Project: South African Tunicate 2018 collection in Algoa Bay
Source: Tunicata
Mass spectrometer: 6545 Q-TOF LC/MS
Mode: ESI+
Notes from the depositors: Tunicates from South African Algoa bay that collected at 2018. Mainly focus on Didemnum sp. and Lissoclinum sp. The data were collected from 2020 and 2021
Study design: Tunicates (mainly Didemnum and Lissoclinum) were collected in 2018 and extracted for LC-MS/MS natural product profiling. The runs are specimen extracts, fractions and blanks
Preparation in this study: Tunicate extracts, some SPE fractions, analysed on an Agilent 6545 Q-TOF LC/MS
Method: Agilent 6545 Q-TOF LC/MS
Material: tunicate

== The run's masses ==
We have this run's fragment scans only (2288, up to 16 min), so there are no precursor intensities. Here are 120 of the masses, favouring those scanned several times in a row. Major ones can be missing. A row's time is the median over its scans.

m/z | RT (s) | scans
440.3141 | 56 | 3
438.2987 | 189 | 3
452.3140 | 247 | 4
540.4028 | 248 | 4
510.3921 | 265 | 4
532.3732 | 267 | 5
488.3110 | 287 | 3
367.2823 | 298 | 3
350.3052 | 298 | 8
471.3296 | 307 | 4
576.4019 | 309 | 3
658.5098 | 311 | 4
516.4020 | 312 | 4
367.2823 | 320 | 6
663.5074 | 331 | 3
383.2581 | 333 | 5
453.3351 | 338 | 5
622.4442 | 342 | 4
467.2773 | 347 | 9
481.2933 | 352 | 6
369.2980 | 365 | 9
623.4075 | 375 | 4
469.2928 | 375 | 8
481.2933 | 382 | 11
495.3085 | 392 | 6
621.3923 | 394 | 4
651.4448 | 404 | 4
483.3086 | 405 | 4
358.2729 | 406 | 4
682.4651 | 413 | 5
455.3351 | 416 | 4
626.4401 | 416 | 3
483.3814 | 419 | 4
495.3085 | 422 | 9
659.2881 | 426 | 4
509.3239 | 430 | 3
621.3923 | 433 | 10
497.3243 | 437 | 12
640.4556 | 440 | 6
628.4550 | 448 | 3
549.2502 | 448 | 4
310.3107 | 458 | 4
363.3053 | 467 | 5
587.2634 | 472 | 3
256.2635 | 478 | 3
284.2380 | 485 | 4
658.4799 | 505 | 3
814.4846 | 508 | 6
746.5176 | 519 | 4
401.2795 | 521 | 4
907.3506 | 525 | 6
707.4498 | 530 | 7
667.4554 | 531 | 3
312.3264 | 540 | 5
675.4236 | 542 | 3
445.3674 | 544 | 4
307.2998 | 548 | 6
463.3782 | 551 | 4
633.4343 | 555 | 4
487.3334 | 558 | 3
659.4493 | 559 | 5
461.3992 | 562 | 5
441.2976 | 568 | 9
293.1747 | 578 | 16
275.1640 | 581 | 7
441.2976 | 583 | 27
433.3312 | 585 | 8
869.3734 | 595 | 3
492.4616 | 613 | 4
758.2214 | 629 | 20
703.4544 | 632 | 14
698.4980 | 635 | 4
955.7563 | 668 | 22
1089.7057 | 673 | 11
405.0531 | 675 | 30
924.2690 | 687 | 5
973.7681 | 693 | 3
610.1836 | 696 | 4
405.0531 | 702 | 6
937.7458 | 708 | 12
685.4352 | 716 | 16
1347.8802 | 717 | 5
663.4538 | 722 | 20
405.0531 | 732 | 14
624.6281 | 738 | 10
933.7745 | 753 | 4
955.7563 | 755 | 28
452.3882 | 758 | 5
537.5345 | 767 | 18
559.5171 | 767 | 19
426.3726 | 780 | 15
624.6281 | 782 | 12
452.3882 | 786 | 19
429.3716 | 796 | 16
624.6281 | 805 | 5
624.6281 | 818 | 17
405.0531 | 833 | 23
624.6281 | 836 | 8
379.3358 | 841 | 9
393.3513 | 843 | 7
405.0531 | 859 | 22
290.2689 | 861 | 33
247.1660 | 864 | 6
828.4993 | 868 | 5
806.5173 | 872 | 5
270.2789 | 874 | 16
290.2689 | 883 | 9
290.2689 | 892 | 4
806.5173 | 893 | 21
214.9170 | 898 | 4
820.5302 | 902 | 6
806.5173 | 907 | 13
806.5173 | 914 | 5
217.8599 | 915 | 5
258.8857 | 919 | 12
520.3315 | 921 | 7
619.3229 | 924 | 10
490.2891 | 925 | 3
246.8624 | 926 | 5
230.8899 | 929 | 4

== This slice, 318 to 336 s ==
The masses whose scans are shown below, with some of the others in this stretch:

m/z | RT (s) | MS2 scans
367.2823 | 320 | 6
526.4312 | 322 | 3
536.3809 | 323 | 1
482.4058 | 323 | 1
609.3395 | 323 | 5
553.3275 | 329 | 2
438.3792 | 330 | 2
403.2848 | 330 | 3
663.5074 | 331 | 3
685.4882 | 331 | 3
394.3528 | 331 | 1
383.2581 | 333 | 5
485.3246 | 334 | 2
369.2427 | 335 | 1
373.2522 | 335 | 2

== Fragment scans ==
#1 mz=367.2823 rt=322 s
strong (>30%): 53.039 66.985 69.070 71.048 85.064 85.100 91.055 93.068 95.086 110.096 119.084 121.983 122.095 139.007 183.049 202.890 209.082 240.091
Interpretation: Small ions: 110.096 C7H12N+, 95.086 C7H11+, 91.055 C7H7+, 69.070 C5H9+, 53.039 C4H5+. Possible markers: 91.055 (benzyl or tropylium). No confident formula. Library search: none.

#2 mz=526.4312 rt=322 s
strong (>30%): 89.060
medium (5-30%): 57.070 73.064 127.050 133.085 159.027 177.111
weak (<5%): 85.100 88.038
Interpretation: Tentative composition C27H60NO8+. Confidence 0.57.
Peaks: 57.070: C4H9+; 73.064: C4H9O+; 85.100: C6H13+

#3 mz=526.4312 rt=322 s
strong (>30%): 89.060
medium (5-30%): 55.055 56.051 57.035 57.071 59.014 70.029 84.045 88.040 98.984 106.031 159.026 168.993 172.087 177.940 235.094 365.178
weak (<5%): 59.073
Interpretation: Tentative composition C27H60NO8+. Confidence 0.57.
Peaks: 55.055: C4H7+; 57.071: C4H9+; 59.014: C2H3O2+
Ranked candidates for C27H56O8 [M+NH4]+: CCCCCCCCCCCCCOCCOCCOCCOCCOCCOCCOCCO 0.13; other 0.87

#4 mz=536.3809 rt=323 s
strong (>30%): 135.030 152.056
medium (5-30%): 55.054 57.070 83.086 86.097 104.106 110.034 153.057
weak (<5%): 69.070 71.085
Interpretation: Small ions: 86.097 C5H12N+, 83.086 C6H11+, 57.070 C4H9+, 55.054 C4H7+. No confident formula. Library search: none.

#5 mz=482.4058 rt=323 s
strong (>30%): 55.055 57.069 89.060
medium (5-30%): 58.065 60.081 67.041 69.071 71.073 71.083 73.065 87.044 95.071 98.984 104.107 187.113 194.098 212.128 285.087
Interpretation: Composition C25H56NO7+; not identified further. Confidence 0.96. Likely class: Organooxygen compounds. A better scan would help confirm this.
Peaks: 55.055: C4H7+; 57.069: C4H9+; 69.071: C5H9+; 73.065: C4H9O+; 87.044: C4H7O2+; 212.128: C11H18NO3+

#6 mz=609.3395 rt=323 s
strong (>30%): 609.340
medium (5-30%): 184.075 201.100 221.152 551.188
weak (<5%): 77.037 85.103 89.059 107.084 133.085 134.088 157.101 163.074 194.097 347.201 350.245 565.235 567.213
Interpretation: Small ions: 157.101 C12H13+. No confident formula. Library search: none.

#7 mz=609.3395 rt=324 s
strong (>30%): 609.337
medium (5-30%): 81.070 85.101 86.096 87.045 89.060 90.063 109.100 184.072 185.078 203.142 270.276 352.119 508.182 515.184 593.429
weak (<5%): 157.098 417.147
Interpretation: Small ions: 109.100 C8H13+, 89.060 C4H9O2+, 87.045 C4H7O2+, 86.096 C5H12N+, 85.101 C6H13+, 81.070 C6H9+. Possible markers: 89.060 (polyethylene glycol unit). No confident formula. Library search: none.

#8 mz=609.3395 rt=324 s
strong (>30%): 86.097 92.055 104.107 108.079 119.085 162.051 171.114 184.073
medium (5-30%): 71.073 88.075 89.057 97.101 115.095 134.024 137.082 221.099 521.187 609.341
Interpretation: Small ions: 119.085 C9H11+, 104.107 C5H14NO+, 97.101 C7H13+, 88.075 C4H10NO+, 86.097 C5H12N+. Possible markers: 104.107 (choline). No confident formula. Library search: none.

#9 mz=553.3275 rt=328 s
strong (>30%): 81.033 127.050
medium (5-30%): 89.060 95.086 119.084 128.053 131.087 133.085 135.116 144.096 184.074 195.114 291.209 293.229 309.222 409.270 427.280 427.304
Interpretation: Small ions: 127.050 C5H7N2O2+, 95.086 C7H11+, 89.060 C4H9O2+. No confident formula. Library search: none.

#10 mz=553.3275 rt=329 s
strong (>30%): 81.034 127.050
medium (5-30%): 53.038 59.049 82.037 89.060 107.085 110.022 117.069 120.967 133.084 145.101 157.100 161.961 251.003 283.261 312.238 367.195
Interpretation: Small ions: 145.101 C11H13+, 127.050 C5H7N2O2+, 117.069 C9H9+, 107.085 C8H11+, 89.060 C4H9O2+, 81.034 C5H5O+, 59.049 C3H7O+, 53.038 C4H5+. No confident formula. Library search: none.

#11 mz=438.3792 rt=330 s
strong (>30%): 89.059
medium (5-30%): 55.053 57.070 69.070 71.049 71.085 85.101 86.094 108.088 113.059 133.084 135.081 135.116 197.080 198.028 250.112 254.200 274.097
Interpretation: Tentative composition C23H52NO6+. Confidence 0.57.
Peaks: 55.053: C4H7+; 57.070: C4H9+; 69.070: C5H9+; 71.049: C4H7O+; 71.085: C5H11+; 85.101: C6H13+; 135.081: C9H11O+; 135.116: C10H15+
Ranked candidates for C23H48O6 [M+NH4]+: 2-[2-[2-[2-(2-tridecoxyethoxy)ethoxy]ethoxy]ethoxy]ethanol, CCCCCCCCCCCCCOCCOCCOCCOCCOCCO 0.20; other 0.80

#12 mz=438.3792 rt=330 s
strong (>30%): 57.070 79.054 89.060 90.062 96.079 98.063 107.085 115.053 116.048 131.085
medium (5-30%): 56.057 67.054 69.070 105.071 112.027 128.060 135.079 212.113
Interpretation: Tentative composition C23H52NO6+. A better scan would help confirm this. Confidence 0.72.
Peaks: 57.070: C4H9+; 67.054: C5H7+; 69.070: C5H9+; 79.054: C6H7+; 107.085: C8H11+; 115.053: C9H7+; 131.085: C10H11+; 212.113: C7H18NO6+

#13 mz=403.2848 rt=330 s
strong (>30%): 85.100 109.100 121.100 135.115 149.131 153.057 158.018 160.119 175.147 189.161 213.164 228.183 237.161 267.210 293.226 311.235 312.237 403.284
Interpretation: Tentative composition C25H39O4+.

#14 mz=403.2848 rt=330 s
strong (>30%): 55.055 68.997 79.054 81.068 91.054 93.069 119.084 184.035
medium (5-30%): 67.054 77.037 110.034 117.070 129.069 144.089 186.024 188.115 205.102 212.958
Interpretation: Composition C25H39O4+; not identified further. Confidence 0.96.
Peaks: 55.055: C4H7+; 67.054: C5H7+; 68.997: C3HO2+; 79.054: C6H7+; 91.054: C7H7+; 93.069: C7H9+; 117.070: C9H9+; 129.069: C10H9+; 205.102: C16H13+

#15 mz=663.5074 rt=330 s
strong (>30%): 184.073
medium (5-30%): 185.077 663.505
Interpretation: Tentatively the lipid SM 30:1;O3 (C35H71N2O7P, [M+H]+). This ion alone may not settle the call. Confidence 0.69.
Peaks: 184.073: C5H15NO4P+; 663.505: C35H72N2O7P+ precursor

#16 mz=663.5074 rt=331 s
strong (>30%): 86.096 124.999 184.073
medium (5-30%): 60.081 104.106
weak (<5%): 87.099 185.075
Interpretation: Tentatively the lipid SM 30:1;O3 (C35H71N2O7P, [M+H]+). This ion alone may not settle the call. Confidence 0.69.
Peaks: 60.081: C3H10N+; 86.096: C5H12N+; 104.106: C5H14NO+; 124.999: C2H6O4P+; 184.073: C5H15NO4P+

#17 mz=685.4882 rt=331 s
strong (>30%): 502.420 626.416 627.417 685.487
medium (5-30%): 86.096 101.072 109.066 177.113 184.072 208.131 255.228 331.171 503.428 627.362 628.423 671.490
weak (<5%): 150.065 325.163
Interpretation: Appears at about the same time as scan 15, and together they fit one molecule, C35H71N2O7P, as [M+H]+ there and [M+Na]+ here. Likely the lipid SM 30:1;O3 (C35H71N2O7P, [M+Na]+). Confidence 0.74.
Peaks: 86.096: C5H12N+; 109.066: C7H9O+; 208.131: C10H19NNaO2+; 502.420: C30H57NNaO3+; 626.416: C32H62NNaO7P+ loss of C3H9N; 685.487: C35H71N2NaO7P+ precursor

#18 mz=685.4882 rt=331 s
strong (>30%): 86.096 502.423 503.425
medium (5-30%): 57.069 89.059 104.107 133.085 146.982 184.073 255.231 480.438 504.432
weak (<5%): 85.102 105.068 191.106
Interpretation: Appears at about the same time as scan 15, and the two masses fit one molecule, C35H71N2O7P, as [M+H]+ there and [M+Na]+ here. Tentatively the lipid SM 30:1;O3 (C35H71N2O7P, [M+Na]+). Confidence 0.57.
Peaks: 57.069: C4H9+; 85.102: C6H13+; 86.096: C5H12N+; 104.107: C5H14NO+; 146.982: C2H5NaO4P+; 191.106: C12H15O2+; 255.231: C16H31O2+

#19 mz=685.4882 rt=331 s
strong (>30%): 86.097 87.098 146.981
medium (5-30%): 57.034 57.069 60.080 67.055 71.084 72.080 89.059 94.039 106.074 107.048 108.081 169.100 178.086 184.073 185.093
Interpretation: Appears at about the same time as scan 15, and together they fit one molecule, C35H71N2O7P, as [M+H]+ there and [M+Na]+ here. Tentatively the lipid SM 30:1;O3 (C35H71N2O7P, [M+Na]+). A better scan would help confirm this. Confidence 0.69.
Peaks: 57.034: C3H5O+; 57.069: C4H9+; 60.080: C3H10N+; 67.055: C5H7+; 71.084: C5H11+; 86.097: C5H12N+; 107.048: C5H8NaO+; 108.081: C7H10N+; 169.100: C13H13+; 178.086: C10H12NO2+

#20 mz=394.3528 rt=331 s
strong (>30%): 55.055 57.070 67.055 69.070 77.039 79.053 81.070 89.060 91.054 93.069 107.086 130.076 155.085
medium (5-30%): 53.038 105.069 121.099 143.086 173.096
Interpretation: Ion C21H48NO5+, likely [M+NH4]+ of C21H44O5; structure open. Confidence 0.91. Likely class: Organooxygen compounds. A better scan would help confirm this.
Peaks: 53.038: C4H5+; 55.055: C4H7+; 57.070: C4H9+; 67.055: C5H7+; 69.070: C5H9+; 77.039: C6H5+; 79.053: C6H7+; 81.070: C6H9+; 91.054: C7H7+; 105.069: C8H9+; 107.086: C8H11+
Ranked candidates for C21H44O5 [M+NH4]+: 2-[2-[2-(2-tridecoxyethoxy)ethoxy]ethoxy]ethanol, CCCCCCCCCCCCCOCCOCCOCCOCCO 0.12; 2-[2-[2-(2-tridecan-7-yloxyethoxy)ethoxy]ethoxy]ethanol, CCCCCCC(CCCCCC)OCCOCCOCCOCCO 0.06; CCCCCCCCCCCC(C)OCCOCCOCCOCCO (in silico) 0.04; other 0.78

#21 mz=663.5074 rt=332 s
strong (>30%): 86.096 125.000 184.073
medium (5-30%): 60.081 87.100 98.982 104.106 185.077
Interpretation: Elutes with scan 17, and the two masses fit one molecule, C35H71N2O7P, as [M+Na]+ there and [M+H]+ here. Tentatively the lipid SM 30:1;O3 (C35H71N2O7P, [M+H]+). This ion alone may not settle the call. Confidence 0.68.
Peaks: 60.081: C3H10N+; 86.096: C5H12N+; 104.106: C5H14NO+; 125.000: C2H6O4P+; 184.073: C5H15NO4P+

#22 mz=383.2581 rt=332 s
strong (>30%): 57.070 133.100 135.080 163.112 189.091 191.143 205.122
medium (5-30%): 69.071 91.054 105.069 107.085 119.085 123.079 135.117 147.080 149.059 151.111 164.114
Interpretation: Tentative composition C25H35O3+. Confidence 0.81.
Peaks: 57.070: C4H9+; 69.071: C5H9+; 91.054: C7H7+; 105.069: C8H9+; 107.085: C8H11+; 119.085: C9H11+; 135.080: C9H11O+; 135.117: C10H15+; 147.080: C10H11O+; 149.059: C9H9O2+; 151.111: C10H15O+; 163.112: C11H15O+; 189.091: C12H13O2+; 191.143: C13H19O+; 205.122: C13H17O2+
Ranked candidates for C25H34O3 [M+H]+: Anhydroophiobolin A, CC(C)=CC1CC(C)C2(CCC3(C)CC4C(C)=CC(=O)C4C(C=O)=CCC32)O1 0.29; bis(4-hydroxy-2-propan-2-yl-3-propylphenyl)methanone, CCCc1c(O)ccc(C(=O)c2ccc(O)c(CCC)c2C(C)C)c1C(C)C 0.03; other 0.68

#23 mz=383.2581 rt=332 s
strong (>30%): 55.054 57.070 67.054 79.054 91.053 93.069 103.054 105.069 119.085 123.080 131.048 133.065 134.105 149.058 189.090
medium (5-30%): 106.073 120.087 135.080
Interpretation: Tentative composition C25H35O3+. Confidence 0.77.
Peaks: 55.054: C4H7+; 57.070: C4H9+; 67.054: C5H7+; 79.054: C6H7+; 93.069: C7H9+; 103.054: C8H7+; 105.069: C8H9+; 119.085: C9H11+; 123.080: C8H11O+; 133.065: C9H9O+; 135.080: C9H11O+; 189.090: C12H13O2+
Ranked candidates for C25H34O3 [M+H]+: C=CCCCC(=O)OC1CCC2C3CCC4=CC(=O)C=CC4(C)C3CCC12C 0.13; Anhydroophiobolin A, CC(C)=CC1CC(C)C2(CCC3(C)CC4C(C)=CC(=O)C4C(C=O)=CCC32)O1 0.12; C=C1CC2C(CCC3(C)C(OC(=O)CCCC)CCC23)C2(C)C=CC(=O)C=C12 0.07; C=C1C2C(CO)CC(C(=O)CCc3ccccc3)(C2OC)C1(C)C1CCCC1 0.06; C=C1C2CCC(C(=O)CCc3ccccc3)(C2(O)OC)C1(C)C1CCCCC1 0.04; other 0.58

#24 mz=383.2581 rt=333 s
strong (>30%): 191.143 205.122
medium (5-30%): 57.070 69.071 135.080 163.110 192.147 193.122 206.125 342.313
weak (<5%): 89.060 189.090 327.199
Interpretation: Ion C25H35O3+, likely [M+H]+ of C25H34O3; structure open. Confidence 0.83.
Peaks: 57.070: C4H9+; 69.071: C5H9+; 135.080: C9H11O+; 189.090: C12H13O2+; 191.143: C13H19O+; 193.122: C12H17O2+; 205.122: C13H17O2+

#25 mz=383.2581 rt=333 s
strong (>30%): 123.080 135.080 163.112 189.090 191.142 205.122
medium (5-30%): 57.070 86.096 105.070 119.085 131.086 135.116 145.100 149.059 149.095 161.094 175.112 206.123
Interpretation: Small ions: 131.086 C10H11+, 105.070 C8H9+, 86.096 C5H12N+, 57.070 C4H9+. Possible markers: 86.096 (leucine or isoleucine immonium). No confident formula. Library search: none.

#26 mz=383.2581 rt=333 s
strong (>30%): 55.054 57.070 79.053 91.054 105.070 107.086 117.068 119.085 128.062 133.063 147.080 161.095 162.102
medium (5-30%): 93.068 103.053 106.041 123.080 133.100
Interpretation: Composition C25H35O3+; not identified further. Confidence 0.92.
Peaks: 55.054: C4H7+; 57.070: C4H9+; 91.054: C7H7+; 103.053: C8H7+; 105.070: C8H9+; 106.041: C7H6O+•; 107.086: C8H11+; 119.085: C9H11+; 123.080: C8H11O+; 128.062: C10H8+•; 147.080: C10H11O+; 161.095: C11H13O+

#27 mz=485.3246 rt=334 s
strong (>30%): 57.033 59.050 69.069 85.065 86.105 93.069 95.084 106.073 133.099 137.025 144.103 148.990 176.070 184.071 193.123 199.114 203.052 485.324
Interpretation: Small ions: 144.103 C7H14NO2+, 85.065 C5H9O+, 69.069 C5H9+, 59.050 C3H7O+, 57.033 C3H5O+. No confident formula. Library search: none.

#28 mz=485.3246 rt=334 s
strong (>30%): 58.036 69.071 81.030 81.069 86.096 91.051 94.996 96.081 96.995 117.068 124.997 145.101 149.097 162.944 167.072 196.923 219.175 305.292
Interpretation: Small ions: 149.097 C10H13O+, 145.101 C11H13+, 96.081 C6H10N+, 86.096 C5H12N+. Possible markers: 86.096 (leucine or isoleucine immonium). No confident formula. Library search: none.

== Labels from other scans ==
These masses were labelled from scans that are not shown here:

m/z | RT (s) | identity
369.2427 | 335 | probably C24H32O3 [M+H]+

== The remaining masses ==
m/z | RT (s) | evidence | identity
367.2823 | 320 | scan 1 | unknown
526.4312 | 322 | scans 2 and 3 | tentatively C27H60NO8+
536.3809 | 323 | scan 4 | unknown
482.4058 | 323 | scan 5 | probably C25H56NO7+
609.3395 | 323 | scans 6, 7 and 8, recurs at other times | unknown (perhaps background, or a peak's tail)
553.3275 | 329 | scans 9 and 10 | unknown
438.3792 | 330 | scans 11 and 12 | tentatively C23H52NO6+
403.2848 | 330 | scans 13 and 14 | tentatively C25H39O4+
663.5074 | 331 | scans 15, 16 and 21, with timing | probably [M+H]+ of the molecule that gives 685.4882 (likely SM 30:1;O3)
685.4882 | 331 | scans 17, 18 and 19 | likely SM 30:1;O3, C35H71N2O7P [M+Na]+
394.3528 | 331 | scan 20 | probably C21H44O5 [M+NH4]+
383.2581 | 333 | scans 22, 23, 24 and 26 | probably C25H34O3 [M+H]+
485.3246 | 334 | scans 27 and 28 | unknown
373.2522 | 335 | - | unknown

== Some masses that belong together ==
- At 331 s, 2 masses probably come from one molecule, likely SM 30:1;O3 (C35H71N2O7P): 685.4882 [M+Na]+ and 663.5074 [M+H]+.